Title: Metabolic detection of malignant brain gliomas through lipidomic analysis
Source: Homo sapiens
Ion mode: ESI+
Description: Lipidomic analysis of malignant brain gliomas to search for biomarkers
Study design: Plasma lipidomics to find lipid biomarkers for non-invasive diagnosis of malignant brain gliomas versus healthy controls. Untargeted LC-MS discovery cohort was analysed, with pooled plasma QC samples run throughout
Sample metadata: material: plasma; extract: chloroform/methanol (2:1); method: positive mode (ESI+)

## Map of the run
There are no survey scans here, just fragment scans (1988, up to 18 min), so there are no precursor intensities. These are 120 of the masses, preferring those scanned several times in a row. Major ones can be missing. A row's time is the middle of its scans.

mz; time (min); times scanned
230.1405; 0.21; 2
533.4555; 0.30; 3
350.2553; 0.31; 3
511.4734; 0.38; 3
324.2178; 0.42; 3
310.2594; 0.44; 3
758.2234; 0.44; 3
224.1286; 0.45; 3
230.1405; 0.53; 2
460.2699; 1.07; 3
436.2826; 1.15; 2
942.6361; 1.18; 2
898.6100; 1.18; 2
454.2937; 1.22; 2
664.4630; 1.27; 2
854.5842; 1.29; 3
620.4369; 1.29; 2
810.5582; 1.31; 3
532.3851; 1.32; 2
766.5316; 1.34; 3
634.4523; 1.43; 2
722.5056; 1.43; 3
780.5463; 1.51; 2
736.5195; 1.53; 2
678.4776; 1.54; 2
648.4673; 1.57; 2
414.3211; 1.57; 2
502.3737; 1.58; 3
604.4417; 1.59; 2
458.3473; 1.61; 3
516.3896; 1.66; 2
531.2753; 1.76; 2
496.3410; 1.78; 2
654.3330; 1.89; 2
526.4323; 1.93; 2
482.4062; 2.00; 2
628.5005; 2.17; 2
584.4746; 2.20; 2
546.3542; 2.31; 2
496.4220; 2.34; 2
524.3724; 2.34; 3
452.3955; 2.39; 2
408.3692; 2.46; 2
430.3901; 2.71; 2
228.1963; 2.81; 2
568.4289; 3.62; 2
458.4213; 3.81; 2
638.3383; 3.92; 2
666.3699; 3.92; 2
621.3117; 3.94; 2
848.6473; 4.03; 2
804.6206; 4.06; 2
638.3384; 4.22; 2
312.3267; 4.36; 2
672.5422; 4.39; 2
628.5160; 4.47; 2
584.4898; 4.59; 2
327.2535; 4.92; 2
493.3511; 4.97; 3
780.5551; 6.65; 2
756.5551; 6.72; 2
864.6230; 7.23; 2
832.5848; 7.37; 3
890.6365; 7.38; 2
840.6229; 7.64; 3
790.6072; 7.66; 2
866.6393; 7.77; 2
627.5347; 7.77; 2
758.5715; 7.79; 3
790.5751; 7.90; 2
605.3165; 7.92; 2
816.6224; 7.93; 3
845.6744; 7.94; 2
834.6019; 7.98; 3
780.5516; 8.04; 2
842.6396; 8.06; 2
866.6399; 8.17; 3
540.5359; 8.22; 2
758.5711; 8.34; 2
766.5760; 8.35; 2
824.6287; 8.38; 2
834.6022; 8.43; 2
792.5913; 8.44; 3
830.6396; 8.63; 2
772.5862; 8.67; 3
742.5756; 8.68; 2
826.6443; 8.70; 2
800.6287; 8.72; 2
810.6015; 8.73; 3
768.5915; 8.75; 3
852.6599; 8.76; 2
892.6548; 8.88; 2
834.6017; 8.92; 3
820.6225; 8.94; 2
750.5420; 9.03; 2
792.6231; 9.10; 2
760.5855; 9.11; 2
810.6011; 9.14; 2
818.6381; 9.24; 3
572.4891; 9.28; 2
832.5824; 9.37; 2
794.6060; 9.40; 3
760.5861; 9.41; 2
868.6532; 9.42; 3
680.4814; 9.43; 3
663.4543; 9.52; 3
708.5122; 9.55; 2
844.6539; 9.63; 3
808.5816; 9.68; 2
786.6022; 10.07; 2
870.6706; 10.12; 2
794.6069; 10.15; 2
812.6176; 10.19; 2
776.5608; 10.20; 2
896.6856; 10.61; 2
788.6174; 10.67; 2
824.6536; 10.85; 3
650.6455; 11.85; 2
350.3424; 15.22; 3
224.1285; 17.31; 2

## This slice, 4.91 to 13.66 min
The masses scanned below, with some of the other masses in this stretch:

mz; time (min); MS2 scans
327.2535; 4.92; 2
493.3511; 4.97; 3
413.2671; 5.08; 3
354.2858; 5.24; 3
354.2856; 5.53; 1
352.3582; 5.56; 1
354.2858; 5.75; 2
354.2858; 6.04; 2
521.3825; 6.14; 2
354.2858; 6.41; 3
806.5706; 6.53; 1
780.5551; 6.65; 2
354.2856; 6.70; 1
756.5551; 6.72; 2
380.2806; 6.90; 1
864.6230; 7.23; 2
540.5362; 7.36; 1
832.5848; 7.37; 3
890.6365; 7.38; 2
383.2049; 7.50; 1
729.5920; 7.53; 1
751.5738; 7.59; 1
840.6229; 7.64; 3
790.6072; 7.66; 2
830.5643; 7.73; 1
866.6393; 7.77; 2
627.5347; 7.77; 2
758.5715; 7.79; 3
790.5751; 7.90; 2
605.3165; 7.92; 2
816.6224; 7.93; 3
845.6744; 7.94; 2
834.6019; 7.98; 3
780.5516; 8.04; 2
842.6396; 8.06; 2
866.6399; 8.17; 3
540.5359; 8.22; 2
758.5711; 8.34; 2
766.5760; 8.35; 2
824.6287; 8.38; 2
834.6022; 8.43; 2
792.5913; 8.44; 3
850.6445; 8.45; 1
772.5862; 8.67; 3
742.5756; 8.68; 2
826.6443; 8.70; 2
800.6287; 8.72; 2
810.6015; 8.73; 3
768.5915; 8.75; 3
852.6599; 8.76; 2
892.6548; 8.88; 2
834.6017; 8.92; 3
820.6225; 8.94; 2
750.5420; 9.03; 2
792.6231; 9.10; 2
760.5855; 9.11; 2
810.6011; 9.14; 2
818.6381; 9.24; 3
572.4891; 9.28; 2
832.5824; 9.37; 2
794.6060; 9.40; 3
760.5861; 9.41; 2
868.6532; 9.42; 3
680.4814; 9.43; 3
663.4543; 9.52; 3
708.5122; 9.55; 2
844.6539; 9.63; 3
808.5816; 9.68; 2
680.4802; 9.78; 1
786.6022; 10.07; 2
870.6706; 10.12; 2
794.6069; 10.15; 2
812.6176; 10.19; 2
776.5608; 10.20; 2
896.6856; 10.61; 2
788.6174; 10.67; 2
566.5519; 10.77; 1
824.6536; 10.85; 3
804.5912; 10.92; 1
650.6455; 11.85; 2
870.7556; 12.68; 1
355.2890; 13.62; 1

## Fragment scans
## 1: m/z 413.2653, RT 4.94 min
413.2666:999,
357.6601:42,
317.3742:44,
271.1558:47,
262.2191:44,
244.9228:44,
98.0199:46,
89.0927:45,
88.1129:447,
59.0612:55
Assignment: Best ion formula, uncertain: C24H38NaO4+. This scan alone may not settle the call.

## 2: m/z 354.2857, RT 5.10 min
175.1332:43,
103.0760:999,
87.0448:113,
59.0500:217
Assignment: C17H40NO6+; most likely C17H36O6 as [M+NH4]+. No structure assigned. Likely class: Organooxygen compounds.
Possible structures for C17H36O6 [M+NH4]+ (probability):
CCCCOCCOCCOCOCCOCCOCCCC, p=0.42
other, p=0.58
Fragment ions:
m/z 59.0500 C3H7O+
m/z 87.0448 C4H7O2+
m/z 103.0760 C5H11O2+
m/z 175.1332 C9H19O3+

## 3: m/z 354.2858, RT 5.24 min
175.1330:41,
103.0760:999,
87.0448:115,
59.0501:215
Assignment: C17H40NO6+; most likely C17H36O6 as [M+NH4]+. No structure assigned. Likely class: Organooxygen compounds.
Possible structures for C17H36O6 [M+NH4]+ (probability):
CCCCOCCOCCOCOCCOCCOCCCC, p=0.42
other, p=0.58
Fragment ions:
m/z 59.0501 C3H7O+
m/z 87.0448 C4H7O2+
m/z 103.0760 C5H11O2+
m/z 175.1330 C9H19O3+

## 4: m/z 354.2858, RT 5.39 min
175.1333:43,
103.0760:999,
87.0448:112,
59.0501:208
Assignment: C17H40NO6+; most likely C17H36O6 as [M+NH4]+. No structure assigned. Likely class: Organooxygen compounds.
Possible structures for C17H36O6 [M+NH4]+ (probability):
CCCCOCCOCCOCOCCOCCOCCCC, p=0.42
other, p=0.58
Fragment ions:
m/z 59.0501 C3H7O+
m/z 87.0448 C4H7O2+
m/z 103.0760 C5H11O2+
m/z 175.1333 C9H19O3+

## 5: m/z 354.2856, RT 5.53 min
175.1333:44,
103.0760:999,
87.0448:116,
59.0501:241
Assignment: C17H40NO6+; most likely C17H36O6 as [M+NH4]+. No structure assigned. Likely class: Organooxygen compounds.
Possible structures for C17H36O6 [M+NH4]+ (probability):
CCCCOCCOCCOCOCCOCCOCCCC, p=0.42
other, p=0.58
Fragment ions:
m/z 59.0501 C3H7O+
m/z 87.0448 C4H7O2+
m/z 103.0760 C5H11O2+
m/z 175.1333 C9H19O3+

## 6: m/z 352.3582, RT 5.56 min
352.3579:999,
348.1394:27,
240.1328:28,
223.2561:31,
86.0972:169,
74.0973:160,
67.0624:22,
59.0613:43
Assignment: Best ion formula, uncertain: C23H46NO+. This scan alone may not settle the call.
Fragment ions:
m/z 74.0973 C4H12N+
m/z 86.0972 C5H12N+
m/z 352.3579 precursor

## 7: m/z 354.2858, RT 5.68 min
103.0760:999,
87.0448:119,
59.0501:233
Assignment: C17H40NO6+; most likely C17H36O6 as [M+NH4]+. No structure assigned. Likely class: Organooxygen compounds.
Possible structures for C17H36O6 [M+NH4]+ (probability):
CCCCOCCOCCOCOCCOCCOCCCC, p=0.42
other, p=0.58
Fragment ions:
m/z 59.0501 C3H7O+
m/z 87.0448 C4H7O2+
m/z 103.0760 C5H11O2+

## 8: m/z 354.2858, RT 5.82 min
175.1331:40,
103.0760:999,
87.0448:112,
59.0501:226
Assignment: C17H40NO6+; most likely C17H36O6 as [M+NH4]+. No structure assigned. Likely class: Organooxygen compounds.
Possible structures for C17H36O6 [M+NH4]+ (probability):
CCCCOCCOCCOCOCCOCCOCCCC, p=0.42
other, p=0.58
Fragment ions:
m/z 59.0501 C3H7O+
m/z 87.0448 C4H7O2+
m/z 103.0760 C5H11O2+
m/z 175.1331 C9H19O3+

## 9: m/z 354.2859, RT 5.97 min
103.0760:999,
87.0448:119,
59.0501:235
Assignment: C17H40NO6+; most likely C17H36O6 as [M+NH4]+. No structure assigned. Likely class: Organooxygen compounds.
Possible structures for C17H36O6 [M+NH4]+ (probability):
CCCCOCCOCCOCOCCOCCOCCCC, p=0.42
other, p=0.58
Fragment ions:
m/z 59.0501 C3H7O+
m/z 87.0448 C4H7O2+
m/z 103.0760 C5H11O2+

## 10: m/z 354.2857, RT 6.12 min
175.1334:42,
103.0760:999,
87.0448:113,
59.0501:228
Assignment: C17H40NO6+; most likely C17H36O6 as [M+NH4]+. No structure assigned. Likely class: Organooxygen compounds.
Possible structures for C17H36O6 [M+NH4]+ (probability):
CCCCOCCOCCOCOCCOCCOCCCC, p=0.42
other, p=0.58
Fragment ions:
m/z 59.0501 C3H7O+
m/z 87.0448 C4H7O2+
m/z 103.0760 C5H11O2+
m/z 175.1334 C9H19O3+

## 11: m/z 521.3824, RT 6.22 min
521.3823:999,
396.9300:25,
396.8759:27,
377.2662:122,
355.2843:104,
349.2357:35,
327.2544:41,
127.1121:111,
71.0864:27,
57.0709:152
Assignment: C29H54NaO6+; most likely C29H54O6 as [M+Na]+. No structure assigned. Likely class: Glycerolipids.
Fragment ions:
m/z 57.0709 C4H9+
m/z 71.0864 C5H11+
m/z 127.1121 C8H15O+
m/z 327.2544 C19H35O4+
m/z 349.2357 C19H34NaO4+
m/z 355.2843 C19H40NaO4+
m/z 521.3823 precursor

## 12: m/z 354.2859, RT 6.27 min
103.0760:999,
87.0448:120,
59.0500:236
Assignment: C17H40NO6+; most likely C17H36O6 as [M+NH4]+. No structure assigned. Likely class: Organooxygen compounds.
Possible structures for C17H36O6 [M+NH4]+ (probability):
CCCCOCCOCCOCOCCOCCOCCCC, p=0.42
other, p=0.58
Fragment ions:
m/z 59.0500 C3H7O+
m/z 87.0448 C4H7O2+
m/z 103.0760 C5H11O2+

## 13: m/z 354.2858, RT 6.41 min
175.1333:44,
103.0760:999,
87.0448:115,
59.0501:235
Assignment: C17H40NO6+; most likely C17H36O6 as [M+NH4]+. No structure assigned. Likely class: Organooxygen compounds.
Possible structures for C17H36O6 [M+NH4]+ (probability):
CCCCOCCOCCOCOCCOCCOCCCC, p=0.42
other, p=0.58
Fragment ions:
m/z 59.0501 C3H7O+
m/z 87.0448 C4H7O2+
m/z 103.0760 C5H11O2+
m/z 175.1333 C9H19O3+

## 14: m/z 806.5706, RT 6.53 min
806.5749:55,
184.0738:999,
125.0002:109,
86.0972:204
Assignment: phosphatidylcholine; PC 38:6; C46H80NO8P; [M+H]+.
Fragment ions:
m/z 86.0972 C5H12N+
m/z 125.0002 C2H6O4P+
m/z 184.0738 C5H15NO4P+
m/z 806.5749 precursor

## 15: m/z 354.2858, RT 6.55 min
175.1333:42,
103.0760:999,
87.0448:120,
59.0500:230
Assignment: C17H40NO6+; most likely C17H36O6 as [M+NH4]+. No structure assigned. Likely class: Organooxygen compounds.
Possible structures for C17H36O6 [M+NH4]+ (probability):
CCCCOCCOCCOCOCCOCCOCCCC, p=0.42
other, p=0.58
Fragment ions:
m/z 59.0500 C3H7O+
m/z 87.0448 C4H7O2+
m/z 103.0760 C5H11O2+
m/z 175.1333 C9H19O3+

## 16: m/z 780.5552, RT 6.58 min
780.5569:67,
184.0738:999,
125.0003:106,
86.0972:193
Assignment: Fragments are those of a phosphatidylcholine. Mass fits PC 36:5, C44H78NO8P, as [M+H]+. Only the total of carbons and double bonds is known.
Fragment ions:
m/z 86.0972 C5H12N+
m/z 125.0003 C2H6O4P+
m/z 184.0738 C5H15NO4P+
m/z 780.5569 precursor

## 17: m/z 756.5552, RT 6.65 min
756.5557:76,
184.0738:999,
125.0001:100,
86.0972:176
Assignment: [M+H]+ of PC 34:3, C42H78NO8P (rule-based lipid annotation).
Fragment ions:
m/z 86.0972 C5H12N+
m/z 125.0001 C2H6O4P+
m/z 184.0738 C5H15NO4P+
m/z 756.5557 precursor

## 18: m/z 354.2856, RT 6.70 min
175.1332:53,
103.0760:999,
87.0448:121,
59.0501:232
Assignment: C17H40NO6+; most likely C17H36O6 as [M+NH4]+. No structure assigned. Likely class: Organooxygen compounds.
Possible structures for C17H36O6 [M+NH4]+ (probability):
CCCCOCCOCCOCOCCOCCOCCCC, p=0.42
other, p=0.58
Fragment ions:
m/z 59.0501 C3H7O+
m/z 87.0448 C4H7O2+
m/z 103.0760 C5H11O2+
m/z 175.1332 C9H19O3+

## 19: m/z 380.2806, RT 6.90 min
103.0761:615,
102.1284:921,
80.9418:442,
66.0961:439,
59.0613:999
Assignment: Best ion formula, uncertain: C22H38NO4+. Some main peaks are unassigned, so the spectrum may be mixed.

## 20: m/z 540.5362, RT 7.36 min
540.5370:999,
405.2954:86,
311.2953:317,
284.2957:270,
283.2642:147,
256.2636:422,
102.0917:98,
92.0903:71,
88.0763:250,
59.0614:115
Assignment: Composition C34H70NO3+; not identified further.
Fragment ions:
m/z 88.0763 C4H10NO+
m/z 102.0917 C5H12NO+
m/z 283.2642 C18H35O2+
m/z 284.2957 C18H38NO+
m/z 311.2953 C20H39O2+
m/z 540.5370 precursor

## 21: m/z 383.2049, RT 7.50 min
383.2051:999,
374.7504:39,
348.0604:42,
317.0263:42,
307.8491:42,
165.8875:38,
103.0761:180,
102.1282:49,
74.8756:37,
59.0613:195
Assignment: Composition C18H32NaO7+; not identified further. This ion alone may not settle the call.

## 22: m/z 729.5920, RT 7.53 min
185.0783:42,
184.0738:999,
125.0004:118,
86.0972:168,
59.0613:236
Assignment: [M+H]+ of SM 36:2;O2, C41H81N2O6P (rule-based lipid annotation).
Fragment ions:
m/z 59.0613 C2H7N2+
m/z 86.0972 C5H12N+
m/z 125.0004 C2H6O4P+
m/z 184.0738 C5H15NO4P+

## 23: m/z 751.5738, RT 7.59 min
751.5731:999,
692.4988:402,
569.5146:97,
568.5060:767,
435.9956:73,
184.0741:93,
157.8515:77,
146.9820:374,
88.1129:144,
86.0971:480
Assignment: Appears at about the same time as scan 22, and the two masses fit one molecule, C41H81N2O6P, as [M+H]+ there and [M+Na]+ here. The ion is then C41H81N2NaO6P+.

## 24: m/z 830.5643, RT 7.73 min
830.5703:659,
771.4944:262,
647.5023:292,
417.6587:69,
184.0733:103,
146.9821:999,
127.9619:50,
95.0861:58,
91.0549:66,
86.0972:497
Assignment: C46H82NNaO8P+; most likely C46H82NO8P as [M+Na]+. No structure assigned. Likely class: Glycerophospholipids.
Fragment ions:
m/z 86.0972 C5H12N+
m/z 91.0549 C7H7+
m/z 95.0861 C7H11+
m/z 146.9821 C2H5NaO4P+
m/z 771.4944 C43H73NaO8P+ (loss of C3H9N)
m/z 830.5703 precursor

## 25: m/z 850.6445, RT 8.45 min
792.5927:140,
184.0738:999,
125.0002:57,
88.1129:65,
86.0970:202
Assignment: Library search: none. No confident formula. By mass alone: 88.1129 C5H14N+, 86.0970 C5H12N+.

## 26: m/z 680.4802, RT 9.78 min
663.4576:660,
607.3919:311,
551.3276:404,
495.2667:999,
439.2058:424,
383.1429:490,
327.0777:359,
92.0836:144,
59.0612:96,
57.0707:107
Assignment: Likely Tris(2,4-di-tert-butylphenyl)phosphate, CC(C)(C)c1ccc(OP(=O)(Oc2ccc(C(C)(C)C)cc2C(C)(C)C)Oc2ccc(C(C)(C)C)cc2C(C)(C)C)c(C(C)(C)C)c1 (C42H63O4P, [M+NH4]+). Likely class: Organic phosphoric acids and derivatives.
Possible structures for C42H63O4P [M+NH4]+ (probability):
Tris(2,4-di-tert-butylphenyl)phosphate, CC(C)(C)c1ccc(OP(=O)(Oc2ccc(C(C)(C)C)cc2C(C)(C)C)Oc2ccc(C(C)(C)C)cc2C(C)(C)C)c(C(C)(C)C)c1, p=0.83
other, p=0.17
Fragment ions:
m/z 57.0707 C4H9+ (piece *C(C)(C)C)
m/z 383.1429 C22H24O4P+
m/z 439.2058 C26H32O4P+
m/z 495.2667 C30H40O4P+
m/z 607.3919 C38H56O4P+ (loss of C4H11N)
m/z 663.4576 C42H64O4P+ (loss of NH3)

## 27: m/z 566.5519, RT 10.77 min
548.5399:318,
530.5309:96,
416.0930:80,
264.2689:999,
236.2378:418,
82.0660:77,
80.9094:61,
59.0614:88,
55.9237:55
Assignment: Tentatively the lipid Cer 36:1;O2 (C36H71NO3, [M+H]+).
Fragment ions:
m/z 82.0660 C5H8N+
m/z 236.2378 C16H30N+
m/z 264.2689 C18H34N+
m/z 530.5309 C36H68NO+ (loss of 2 H2O)

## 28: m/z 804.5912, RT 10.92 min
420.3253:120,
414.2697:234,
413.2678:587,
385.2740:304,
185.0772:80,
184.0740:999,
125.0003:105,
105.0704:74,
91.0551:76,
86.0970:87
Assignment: Composition C47H83NO7P+; not identified further. Likely class: Glycerophospholipids. This scan alone may not settle the call.
Fragment ions:
m/z 86.0970 C5H12N+
m/z 91.0551 C7H7+
m/z 105.0704 C8H9+
m/z 125.0003 C2H6O4P+
m/z 184.0740 C5H15NO4P+
m/z 413.2678 C19H42O7P+
m/z 420.3253 C22H47NO4P+

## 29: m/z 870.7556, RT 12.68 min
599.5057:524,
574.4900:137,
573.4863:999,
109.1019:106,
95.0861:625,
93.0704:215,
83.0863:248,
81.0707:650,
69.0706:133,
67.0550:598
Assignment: Composition C55H100NO6+; not identified further. Likely class: Glycerolipids.
Fragment ions:
m/z 67.0550 C5H7+
m/z 69.0706 C5H9+
m/z 81.0707 C6H9+
m/z 83.0863 C6H11+
m/z 93.0704 C7H9+
m/z 95.0861 C7H11+
m/z 109.1019 C8H13+
m/z 599.5057 C39H67O4+

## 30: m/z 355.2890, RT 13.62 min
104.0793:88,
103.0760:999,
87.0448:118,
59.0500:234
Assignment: C17H40NO6+; most likely C17H36O6 as [M+NH4]+. No structure assigned. The selected precursor is its M+1 isotope peak.

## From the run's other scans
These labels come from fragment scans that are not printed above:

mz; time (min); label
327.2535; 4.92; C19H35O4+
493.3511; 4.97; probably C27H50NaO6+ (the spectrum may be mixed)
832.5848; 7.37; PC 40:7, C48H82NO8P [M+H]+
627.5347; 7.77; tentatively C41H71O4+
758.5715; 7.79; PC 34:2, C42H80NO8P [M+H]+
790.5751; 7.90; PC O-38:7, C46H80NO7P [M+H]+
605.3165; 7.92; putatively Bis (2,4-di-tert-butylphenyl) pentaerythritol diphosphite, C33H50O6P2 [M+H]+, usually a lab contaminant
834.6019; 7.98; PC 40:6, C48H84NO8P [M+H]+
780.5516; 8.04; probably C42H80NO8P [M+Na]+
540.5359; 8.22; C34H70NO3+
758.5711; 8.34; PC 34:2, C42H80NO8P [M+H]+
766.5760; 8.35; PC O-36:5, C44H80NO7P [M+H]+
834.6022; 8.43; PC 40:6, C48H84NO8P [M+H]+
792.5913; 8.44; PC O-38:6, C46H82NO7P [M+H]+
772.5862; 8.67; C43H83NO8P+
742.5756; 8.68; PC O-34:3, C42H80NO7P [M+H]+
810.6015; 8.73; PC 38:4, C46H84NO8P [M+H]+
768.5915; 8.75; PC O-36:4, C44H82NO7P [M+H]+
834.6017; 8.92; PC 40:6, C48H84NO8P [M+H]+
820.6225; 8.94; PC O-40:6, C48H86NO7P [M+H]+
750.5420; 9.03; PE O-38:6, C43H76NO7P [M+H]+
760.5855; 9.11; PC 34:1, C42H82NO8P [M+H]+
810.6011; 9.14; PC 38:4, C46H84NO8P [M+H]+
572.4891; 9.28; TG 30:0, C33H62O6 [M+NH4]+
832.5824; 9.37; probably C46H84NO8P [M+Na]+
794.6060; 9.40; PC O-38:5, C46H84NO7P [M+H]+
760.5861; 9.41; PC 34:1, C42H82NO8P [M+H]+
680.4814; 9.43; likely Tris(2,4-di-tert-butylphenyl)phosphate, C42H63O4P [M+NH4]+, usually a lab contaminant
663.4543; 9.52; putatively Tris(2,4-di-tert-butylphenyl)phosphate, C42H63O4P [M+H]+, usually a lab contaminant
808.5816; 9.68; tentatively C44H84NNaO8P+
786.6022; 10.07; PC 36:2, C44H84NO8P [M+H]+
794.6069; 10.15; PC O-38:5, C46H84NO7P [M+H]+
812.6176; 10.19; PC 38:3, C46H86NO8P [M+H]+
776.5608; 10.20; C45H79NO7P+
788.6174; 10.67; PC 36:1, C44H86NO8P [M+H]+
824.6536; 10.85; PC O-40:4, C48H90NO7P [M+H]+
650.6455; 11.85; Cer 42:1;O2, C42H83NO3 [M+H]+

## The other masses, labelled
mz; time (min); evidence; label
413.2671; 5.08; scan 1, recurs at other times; tentatively C24H38NaO4+ (perhaps background, or a peak's tail)
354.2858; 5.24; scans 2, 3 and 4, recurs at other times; probably C17H36O6 [M+NH4]+ (perhaps background, or a peak's tail)
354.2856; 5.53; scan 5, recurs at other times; probably C17H36O6 [M+NH4]+ (perhaps background, or a peak's tail)
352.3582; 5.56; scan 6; tentatively C23H46NO+
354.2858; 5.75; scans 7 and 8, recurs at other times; probably C17H36O6 [M+NH4]+ (perhaps background, or a peak's tail)
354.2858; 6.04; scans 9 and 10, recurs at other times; probably C17H36O6 [M+NH4]+ (perhaps background, or a peak's tail)
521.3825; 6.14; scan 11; probably C29H54O6 [M+Na]+
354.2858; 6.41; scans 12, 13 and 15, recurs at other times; probably C17H36O6 [M+NH4]+ (perhaps background, or a peak's tail)
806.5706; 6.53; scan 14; PC 38:6, C46H80NO8P [M+H]+
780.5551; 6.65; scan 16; PC 36:5, C44H78NO8P [M+H]+
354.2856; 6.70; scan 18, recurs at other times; probably C17H36O6 [M+NH4]+ (perhaps background, or a peak's tail)
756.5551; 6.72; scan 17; PC 34:3, C42H78NO8P [M+H]+
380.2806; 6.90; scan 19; tentatively C22H38NO4+ (the spectrum may be mixed)
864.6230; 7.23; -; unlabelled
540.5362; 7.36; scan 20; C34H70NO3+
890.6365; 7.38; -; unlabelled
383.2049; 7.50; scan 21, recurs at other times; probably C18H32NaO7+ (perhaps background, or a peak's tail)
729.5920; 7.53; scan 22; SM 36:2;O2, C41H81N2O6P [M+H]+
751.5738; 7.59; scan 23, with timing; probably [M+Na]+ of the molecule that gives 729.5920 (SM 36:2;O2)
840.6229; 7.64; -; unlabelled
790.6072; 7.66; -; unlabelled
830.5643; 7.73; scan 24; probably C46H82NO8P [M+Na]+
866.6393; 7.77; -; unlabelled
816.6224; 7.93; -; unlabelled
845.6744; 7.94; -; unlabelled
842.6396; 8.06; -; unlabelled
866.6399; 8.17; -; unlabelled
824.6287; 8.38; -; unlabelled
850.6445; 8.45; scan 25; unlabelled
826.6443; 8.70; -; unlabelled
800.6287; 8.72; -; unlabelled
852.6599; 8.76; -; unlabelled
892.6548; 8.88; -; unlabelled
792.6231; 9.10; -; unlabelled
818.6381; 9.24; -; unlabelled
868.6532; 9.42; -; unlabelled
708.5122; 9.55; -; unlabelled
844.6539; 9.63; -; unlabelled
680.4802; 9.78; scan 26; likely Tris(2,4-di-tert-butylphenyl)phosphate, C42H63O4P [M+NH4]+, usually a lab contaminant
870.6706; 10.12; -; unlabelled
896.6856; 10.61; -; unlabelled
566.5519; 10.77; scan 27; tentatively Cer 36:1;O2, C36H71NO3 [M+H]+
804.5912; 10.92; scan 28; probably C47H83NO7P+
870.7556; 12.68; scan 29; C55H100NO6+
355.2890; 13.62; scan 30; perhaps an isotope peak of C17H40NO6+

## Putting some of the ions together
- At 7.53 min, 2 masses probably come from one molecule, SM 36:2;O2 (C41H81N2O6P): 729.5920 [M+H]+ and 751.5738 [M+Na]+.